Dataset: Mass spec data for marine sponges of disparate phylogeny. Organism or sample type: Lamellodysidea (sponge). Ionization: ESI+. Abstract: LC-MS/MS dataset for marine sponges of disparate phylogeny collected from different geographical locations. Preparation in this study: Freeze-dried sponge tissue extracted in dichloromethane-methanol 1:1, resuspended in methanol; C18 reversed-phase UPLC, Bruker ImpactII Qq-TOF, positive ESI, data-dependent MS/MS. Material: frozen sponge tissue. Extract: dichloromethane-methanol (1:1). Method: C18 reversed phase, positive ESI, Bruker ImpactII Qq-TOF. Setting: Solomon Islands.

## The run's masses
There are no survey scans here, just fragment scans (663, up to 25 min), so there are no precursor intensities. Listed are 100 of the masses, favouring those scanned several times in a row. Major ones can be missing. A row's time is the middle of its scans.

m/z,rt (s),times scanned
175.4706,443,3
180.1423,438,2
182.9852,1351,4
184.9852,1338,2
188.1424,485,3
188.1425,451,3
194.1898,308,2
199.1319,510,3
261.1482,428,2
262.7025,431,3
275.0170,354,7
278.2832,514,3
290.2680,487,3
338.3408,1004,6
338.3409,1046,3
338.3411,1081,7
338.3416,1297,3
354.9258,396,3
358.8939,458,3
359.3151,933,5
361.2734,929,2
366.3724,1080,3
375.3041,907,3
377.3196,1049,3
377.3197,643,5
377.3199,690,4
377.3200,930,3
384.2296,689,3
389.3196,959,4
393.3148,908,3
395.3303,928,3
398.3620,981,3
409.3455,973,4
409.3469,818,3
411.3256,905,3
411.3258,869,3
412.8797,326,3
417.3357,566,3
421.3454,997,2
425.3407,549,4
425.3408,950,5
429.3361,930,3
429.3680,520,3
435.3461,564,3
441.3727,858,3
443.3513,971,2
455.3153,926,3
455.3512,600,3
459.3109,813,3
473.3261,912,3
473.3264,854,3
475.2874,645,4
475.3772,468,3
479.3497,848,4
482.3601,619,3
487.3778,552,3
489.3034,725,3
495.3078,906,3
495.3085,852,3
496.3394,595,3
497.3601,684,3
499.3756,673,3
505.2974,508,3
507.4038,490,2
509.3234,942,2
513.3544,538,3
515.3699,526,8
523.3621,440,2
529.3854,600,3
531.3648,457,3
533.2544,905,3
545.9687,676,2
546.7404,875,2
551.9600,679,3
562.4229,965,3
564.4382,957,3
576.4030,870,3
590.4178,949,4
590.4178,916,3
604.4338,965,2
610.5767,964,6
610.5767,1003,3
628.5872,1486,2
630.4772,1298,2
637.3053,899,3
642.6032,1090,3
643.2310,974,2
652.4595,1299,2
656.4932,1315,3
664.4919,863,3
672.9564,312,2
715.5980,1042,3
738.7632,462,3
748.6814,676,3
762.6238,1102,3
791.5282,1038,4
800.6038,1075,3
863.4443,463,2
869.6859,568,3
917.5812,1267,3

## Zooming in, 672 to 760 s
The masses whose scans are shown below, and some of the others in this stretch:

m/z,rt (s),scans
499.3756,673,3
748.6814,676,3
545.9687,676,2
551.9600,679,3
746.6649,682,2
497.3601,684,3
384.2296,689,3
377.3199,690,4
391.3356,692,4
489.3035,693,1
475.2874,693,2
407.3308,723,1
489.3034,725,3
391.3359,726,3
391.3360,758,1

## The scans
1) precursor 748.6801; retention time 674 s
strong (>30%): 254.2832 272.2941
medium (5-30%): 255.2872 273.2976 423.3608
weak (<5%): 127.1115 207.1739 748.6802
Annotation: Candidate ion formulas, none certain: C47H90NO5+, score 0.81. If right, neutral C47H86O5, [M+NH4]+. Assuming C47H90NO5+: peaks explained: 272.2941 C17H38NO+, 254.2832 C17H36N+.

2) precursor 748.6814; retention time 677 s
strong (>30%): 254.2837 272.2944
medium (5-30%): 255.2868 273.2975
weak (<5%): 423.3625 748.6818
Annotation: Candidate ion formulas, none certain: C47H90NO5+, score 0.47.

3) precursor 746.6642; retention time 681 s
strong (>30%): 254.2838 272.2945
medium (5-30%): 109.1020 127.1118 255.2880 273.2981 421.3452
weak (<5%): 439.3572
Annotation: Candidate ion formulas, none certain: C47H88NO5+, score 0.46. By mass alone: 127.1118 C8H15O+.

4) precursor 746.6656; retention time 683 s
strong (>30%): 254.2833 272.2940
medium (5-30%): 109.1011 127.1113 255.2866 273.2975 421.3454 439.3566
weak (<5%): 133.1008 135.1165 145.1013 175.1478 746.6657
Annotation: Candidate ion formulas, none certain: C47H88NO5+, score 0.80. If right, neutral C47H84O5, [M+NH4]+. Assuming C47H88NO5+: fragments: 272.2940 C17H38NO+, 254.2833 C17H36N+, 175.1478 C13H19+, 133.1008 C10H13+, 127.1113 C8H15O+, 109.1011 C8H13+.

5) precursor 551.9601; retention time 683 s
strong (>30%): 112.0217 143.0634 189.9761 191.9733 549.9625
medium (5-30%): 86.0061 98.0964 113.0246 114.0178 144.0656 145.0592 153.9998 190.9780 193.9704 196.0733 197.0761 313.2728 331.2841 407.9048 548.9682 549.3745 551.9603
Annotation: By mass alone: 114.0178 C4H4NO3+, 98.0964 C6H12N+.

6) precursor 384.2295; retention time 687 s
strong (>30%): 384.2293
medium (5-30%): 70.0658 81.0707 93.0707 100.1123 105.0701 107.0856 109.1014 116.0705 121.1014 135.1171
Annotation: Candidate ion formulas, none certain: C20H35NO4P+, score 0.35. By mass alone: 135.1171 C10H15+, 121.1014 C9H13+, 116.0705 C5H10NO2+, 109.1014 C8H13+, 107.0856 C8H11+, 105.0701 C8H9+, 100.1123 C6H14N+, 70.0658 C4H8N+.

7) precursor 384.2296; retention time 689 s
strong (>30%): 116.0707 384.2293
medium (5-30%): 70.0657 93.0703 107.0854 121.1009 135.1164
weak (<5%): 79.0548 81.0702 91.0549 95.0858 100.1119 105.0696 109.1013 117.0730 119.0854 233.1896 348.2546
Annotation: Candidate ion formulas, none certain: C20H35NO4P+, score 0.36. By mass alone: 135.1164 C10H15+, 121.1009 C9H13+, 119.0854 C9H11+, 116.0707 C5H10NO2+, 109.1013 C8H13+, 107.0854 C8H11+, 105.0696 C8H9+, 100.1119 C6H14N+, 95.0858 C7H11+, 93.0703 C7H9+, 91.0549 C7H7+, 81.0702 C6H9+, 79.0548 C6H7+, 70.0657 C4H8N+.

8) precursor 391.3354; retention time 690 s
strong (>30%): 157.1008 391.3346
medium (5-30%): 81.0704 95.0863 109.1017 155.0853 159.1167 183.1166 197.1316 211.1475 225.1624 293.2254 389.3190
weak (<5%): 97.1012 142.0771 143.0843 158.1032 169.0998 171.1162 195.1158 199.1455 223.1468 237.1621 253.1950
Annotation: Tentative composition C29H43+.
Assigned peaks: 81.0704 C6H9+ | 95.0863 C7H11+ | 97.1012 C7H13+ | 109.1017 C8H13+ | 142.0771 C11H10+• | 155.0853 C12H11+ | 157.1008 C12H13+ | 159.1167 C12H15+ | 171.1162 C13H15+ | 183.1166 C14H15+ | 195.1158 C15H15+ | 197.1316 C15H17+ | 211.1475 C16H19+ | 223.1468 C17H19+ | 253.1950 C19H25+ | 293.2254 C22H29+ (loss of C7H14) | 391.3346 precursor

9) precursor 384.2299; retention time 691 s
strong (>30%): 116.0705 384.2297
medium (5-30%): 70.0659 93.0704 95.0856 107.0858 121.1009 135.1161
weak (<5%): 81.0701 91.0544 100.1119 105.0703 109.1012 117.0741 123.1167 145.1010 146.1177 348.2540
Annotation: By mass alone: 146.1177 C7H16NO2+, 145.1010 C11H13+, 135.1161 C10H15+, 123.1167 C9H15+, 121.1009 C9H13+, 116.0705 C5H10NO2+, 109.1012 C8H13+, 107.0858 C8H11+, 105.0703 C8H9+, 100.1119 C6H14N+, 95.0856 C7H11+, 93.0704 C7H9+, 91.0544 C7H7+, 81.0701 C6H9+, 70.0659 C4H8N+.

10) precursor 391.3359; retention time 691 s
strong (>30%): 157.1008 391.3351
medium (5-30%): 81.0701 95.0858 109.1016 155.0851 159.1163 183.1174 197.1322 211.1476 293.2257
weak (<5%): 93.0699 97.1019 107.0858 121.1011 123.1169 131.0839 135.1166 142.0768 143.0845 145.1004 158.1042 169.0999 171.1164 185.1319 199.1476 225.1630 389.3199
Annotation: Tentative composition C29H43+.
Assigned peaks: 81.0701 C6H9+ | 93.0699 C7H9+ | 95.0858 C7H11+ | 97.1019 C7H13+ | 107.0858 C8H11+ | 109.1016 C8H13+ | 121.1011 C9H13+ | 123.1169 C9H15+ | 135.1166 C10H15+ | 143.0845 C11H11+ | 145.1004 C11H13+ | 155.0851 C12H11+ | 157.1008 C12H13+ | 159.1163 C12H15+ | 171.1164 C13H15+ | 183.1174 C14H15+ | 185.1319 C14H17+ | 197.1322 C15H17+ | 199.1476 C15H19+ | 211.1476 C16H19+ | 225.1630 C17H21+ | 293.2257 C22H29+ (loss of C7H14) | 391.3351 precursor

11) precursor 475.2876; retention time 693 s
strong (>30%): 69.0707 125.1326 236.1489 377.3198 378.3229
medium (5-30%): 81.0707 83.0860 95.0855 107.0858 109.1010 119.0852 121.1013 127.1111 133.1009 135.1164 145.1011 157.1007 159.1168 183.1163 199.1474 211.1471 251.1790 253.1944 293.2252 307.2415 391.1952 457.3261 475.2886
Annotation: By mass alone: 159.1168 C12H15+, 157.1007 C12H13+, 145.1011 C11H13+, 135.1164 C10H15+, 133.1009 C10H13+, 125.1326 C9H17+, 121.1013 C9H13+, 119.0852 C9H11+, 109.1010 C8H13+, 107.0858 C8H11+, 95.0855 C7H11+, 83.0860 C6H11+.

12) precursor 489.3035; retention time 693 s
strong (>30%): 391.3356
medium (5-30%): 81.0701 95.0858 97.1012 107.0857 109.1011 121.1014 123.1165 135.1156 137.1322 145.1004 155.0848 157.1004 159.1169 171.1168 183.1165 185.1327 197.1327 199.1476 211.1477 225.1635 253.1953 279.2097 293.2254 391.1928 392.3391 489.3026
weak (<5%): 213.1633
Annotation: Candidate ion formulas, none certain: C29H45O4S+, score 0.25. By mass alone: 171.1168 C13H15+, 159.1169 C12H15+, 157.1004 C12H13+, 155.0848 C12H11+, 145.1004 C11H13+, 137.1322 C10H17+, 123.1165 C9H15+, 121.1014 C9H13+, 109.1011 C8H13+, 107.0857 C8H11+, 97.1012 C7H13+, 95.0858 C7H11+, 81.0701 C6H9+.

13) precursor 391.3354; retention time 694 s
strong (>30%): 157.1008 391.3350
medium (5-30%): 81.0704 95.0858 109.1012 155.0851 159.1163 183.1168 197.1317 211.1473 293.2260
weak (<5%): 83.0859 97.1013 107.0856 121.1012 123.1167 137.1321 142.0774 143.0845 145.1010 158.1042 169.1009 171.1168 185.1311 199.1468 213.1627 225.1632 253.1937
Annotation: Tentative composition C29H43+.
Assigned peaks: 81.0704 C6H9+ | 83.0859 C6H11+ | 95.0858 C7H11+ | 97.1013 C7H13+ | 107.0856 C8H11+ | 109.1012 C8H13+ | 121.1012 C9H13+ | 123.1167 C9H15+ | 137.1321 C10H17+ | 142.0774 C11H10+• | 143.0845 C11H11+ | 145.1010 C11H13+ | 155.0851 C12H11+ | 157.1008 C12H13+ | 159.1163 C12H15+ | 169.1009 C13H13+ | 171.1168 C13H15+ | 183.1168 C14H15+ | 197.1317 C15H17+ | 211.1473 C16H19+ | 213.1627 C16H21+ | 225.1632 C17H21+ | 253.1937 C19H25+ | 293.2260 C22H29+ (loss of C7H14) | 391.3350 precursor

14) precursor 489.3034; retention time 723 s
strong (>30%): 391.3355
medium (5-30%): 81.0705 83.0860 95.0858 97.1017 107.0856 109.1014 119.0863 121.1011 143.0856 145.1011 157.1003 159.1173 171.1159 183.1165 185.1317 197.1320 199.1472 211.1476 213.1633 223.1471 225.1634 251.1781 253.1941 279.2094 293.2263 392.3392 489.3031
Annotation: Candidate ion formulas, none certain: C29H45O4S+, score 0.35. By mass alone: 171.1159 C13H15+, 159.1173 C12H15+, 157.1003 C12H13+, 145.1011 C11H13+, 143.0856 C11H11+, 121.1011 C9H13+, 109.1014 C8H13+, 107.0856 C8H11+, 97.1017 C7H13+, 95.0858 C7H11+, 83.0860 C6H11+, 81.0705 C6H9+.

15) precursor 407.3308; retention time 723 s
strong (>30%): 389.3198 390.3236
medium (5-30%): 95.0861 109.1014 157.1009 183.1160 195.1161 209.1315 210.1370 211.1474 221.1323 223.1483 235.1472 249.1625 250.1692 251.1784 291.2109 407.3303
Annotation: Tentative composition C29H43O+.
Assigned peaks: 95.0861 C7H11+ | 109.1014 C8H13+ | 157.1009 C12H13+ | 183.1160 C14H15+ | 195.1161 C15H15+ | 209.1315 C16H17+ | 211.1474 C16H19+ | 221.1323 C17H17+ | 223.1483 C17H19+ | 235.1472 C18H19+ | 249.1625 C19H21+ | 251.1784 C19H23+ | 291.2109 C22H27+ | 389.3198 C29H41+ (loss of H2O) | 407.3303 precursor

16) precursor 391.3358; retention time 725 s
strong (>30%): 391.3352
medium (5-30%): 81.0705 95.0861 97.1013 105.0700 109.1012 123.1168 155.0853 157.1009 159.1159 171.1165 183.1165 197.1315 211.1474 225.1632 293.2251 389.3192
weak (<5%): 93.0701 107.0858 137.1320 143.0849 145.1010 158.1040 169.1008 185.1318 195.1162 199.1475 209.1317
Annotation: Tentative composition C29H43+.
Assigned peaks: 81.0705 C6H9+ | 93.0701 C7H9+ | 95.0861 C7H11+ | 97.1013 C7H13+ | 105.0700 C8H9+ | 107.0858 C8H11+ | 109.1012 C8H13+ | 123.1168 C9H15+ | 137.1320 C10H17+ | 143.0849 C11H11+ | 145.1010 C11H13+ | 155.0853 C12H11+ | 157.1009 C12H13+ | 159.1159 C12H15+ | 169.1008 C13H13+ | 171.1165 C13H15+ | 183.1165 C14H15+ | 185.1318 C14H17+ | 195.1162 C15H15+ | 197.1315 C15H17+ | 199.1475 C15H19+ | 209.1317 C16H17+ | 211.1474 C16H19+ | 225.1632 C17H21+ | 293.2251 C22H29+ (loss of C7H14) | 391.3352 precursor

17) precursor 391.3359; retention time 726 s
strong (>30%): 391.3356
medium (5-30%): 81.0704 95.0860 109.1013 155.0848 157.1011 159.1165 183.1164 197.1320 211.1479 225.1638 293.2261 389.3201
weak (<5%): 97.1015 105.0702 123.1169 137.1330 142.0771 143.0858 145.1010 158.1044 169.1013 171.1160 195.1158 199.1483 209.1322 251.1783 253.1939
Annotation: Tentative composition C29H43+. Likely class: Steroids and steroid derivatives.
Assigned peaks: 81.0704 C6H9+ | 95.0860 C7H11+ | 97.1015 C7H13+ | 105.0702 C8H9+ | 109.1013 C8H13+ | 123.1169 C9H15+ | 137.1330 C10H17+ | 142.0771 C11H10+• | 143.0858 C11H11+ | 145.1010 C11H13+ | 155.0848 C12H11+ | 157.1011 C12H13+ | 159.1165 C12H15+ | 169.1013 C13H13+ | 171.1160 C13H15+ | 183.1164 C14H15+ | 195.1158 C15H15+ | 197.1320 C15H17+ | 199.1483 C15H19+ | 209.1322 C16H17+ | 211.1479 C16H19+ | 225.1638 C17H21+ | 251.1783 C19H23+ | 253.1939 C19H25+ | 293.2261 C22H29+ (loss of C7H14) | 391.3356 precursor

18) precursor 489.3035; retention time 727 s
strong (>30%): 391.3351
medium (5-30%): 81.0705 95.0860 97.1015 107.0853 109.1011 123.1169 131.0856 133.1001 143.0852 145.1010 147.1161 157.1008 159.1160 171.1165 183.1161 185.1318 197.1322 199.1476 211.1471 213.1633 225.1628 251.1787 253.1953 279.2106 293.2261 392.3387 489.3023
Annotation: Candidate ion formulas, none certain: C29H45O4S+, score 0.24. By mass alone: 171.1165 C13H15+, 159.1160 C12H15+, 157.1008 C12H13+, 147.1161 C11H15+, 145.1010 C11H13+, 143.0852 C11H11+, 131.0856 C10H11+, 123.1169 C9H15+, 109.1011 C8H13+, 107.0853 C8H11+, 97.1015 C7H13+, 95.0860 C7H11+, 81.0705 C6H9+.

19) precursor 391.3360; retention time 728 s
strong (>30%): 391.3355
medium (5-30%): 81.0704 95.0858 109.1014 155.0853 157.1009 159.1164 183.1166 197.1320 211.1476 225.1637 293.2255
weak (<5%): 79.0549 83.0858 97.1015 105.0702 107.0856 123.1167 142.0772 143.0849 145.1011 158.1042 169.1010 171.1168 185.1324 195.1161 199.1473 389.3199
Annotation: Tentative composition C29H43+.
Assigned peaks: 79.0549 C6H7+ | 81.0704 C6H9+ | 83.0858 C6H11+ | 95.0858 C7H11+ | 97.1015 C7H13+ | 105.0702 C8H9+ | 107.0856 C8H11+ | 109.1014 C8H13+ | 123.1167 C9H15+ | 142.0772 C11H10+• | 143.0849 C11H11+ | 145.1011 C11H13+ | 155.0853 C12H11+ | 157.1009 C12H13+ | 159.1164 C12H15+ | 169.1010 C13H13+ | 171.1168 C13H15+ | 183.1166 C14H15+ | 185.1324 C14H17+ | 195.1161 C15H15+ | 197.1320 C15H17+ | 199.1473 C15H19+ | 211.1476 C16H19+ | 225.1637 C17H21+ | 293.2255 C22H29+ (loss of C7H14) | 391.3355 precursor

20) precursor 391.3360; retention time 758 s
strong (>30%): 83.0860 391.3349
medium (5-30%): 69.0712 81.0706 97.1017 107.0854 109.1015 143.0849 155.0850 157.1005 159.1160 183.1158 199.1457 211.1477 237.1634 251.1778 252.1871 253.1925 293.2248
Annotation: Tentative composition C29H43+.
Assigned peaks: 81.0706 C6H9+ | 83.0860 C6H11+ | 97.1017 C7H13+ | 107.0854 C8H11+ | 109.1015 C8H13+ | 143.0849 C11H11+ | 155.0850 C12H11+ | 157.1005 C12H13+ | 159.1160 C12H15+ | 183.1158 C14H15+ | 211.1477 C16H19+ | 237.1634 C18H21+ | 252.1871 C19H24+• | 293.2248 C22H29+ (loss of C7H14) | 391.3349 precursor

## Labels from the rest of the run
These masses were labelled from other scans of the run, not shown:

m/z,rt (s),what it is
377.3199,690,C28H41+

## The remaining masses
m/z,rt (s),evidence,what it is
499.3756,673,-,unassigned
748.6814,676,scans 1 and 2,unassigned
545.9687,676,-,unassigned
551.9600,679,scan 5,unassigned
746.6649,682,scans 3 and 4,unassigned
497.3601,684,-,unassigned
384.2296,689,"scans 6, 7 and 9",unassigned
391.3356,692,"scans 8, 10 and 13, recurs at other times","tentatively C29H43+ (perhaps background, or a peak's tail)"
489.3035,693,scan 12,unassigned
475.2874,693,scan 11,unassigned
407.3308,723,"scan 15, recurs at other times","tentatively C29H43O+ (perhaps background, or a peak's tail)"
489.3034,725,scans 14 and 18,unassigned
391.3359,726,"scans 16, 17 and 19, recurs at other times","tentatively C29H43+ (perhaps background, or a peak's tail)"
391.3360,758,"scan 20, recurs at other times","tentatively C29H43+ (perhaps background, or a peak's tail)"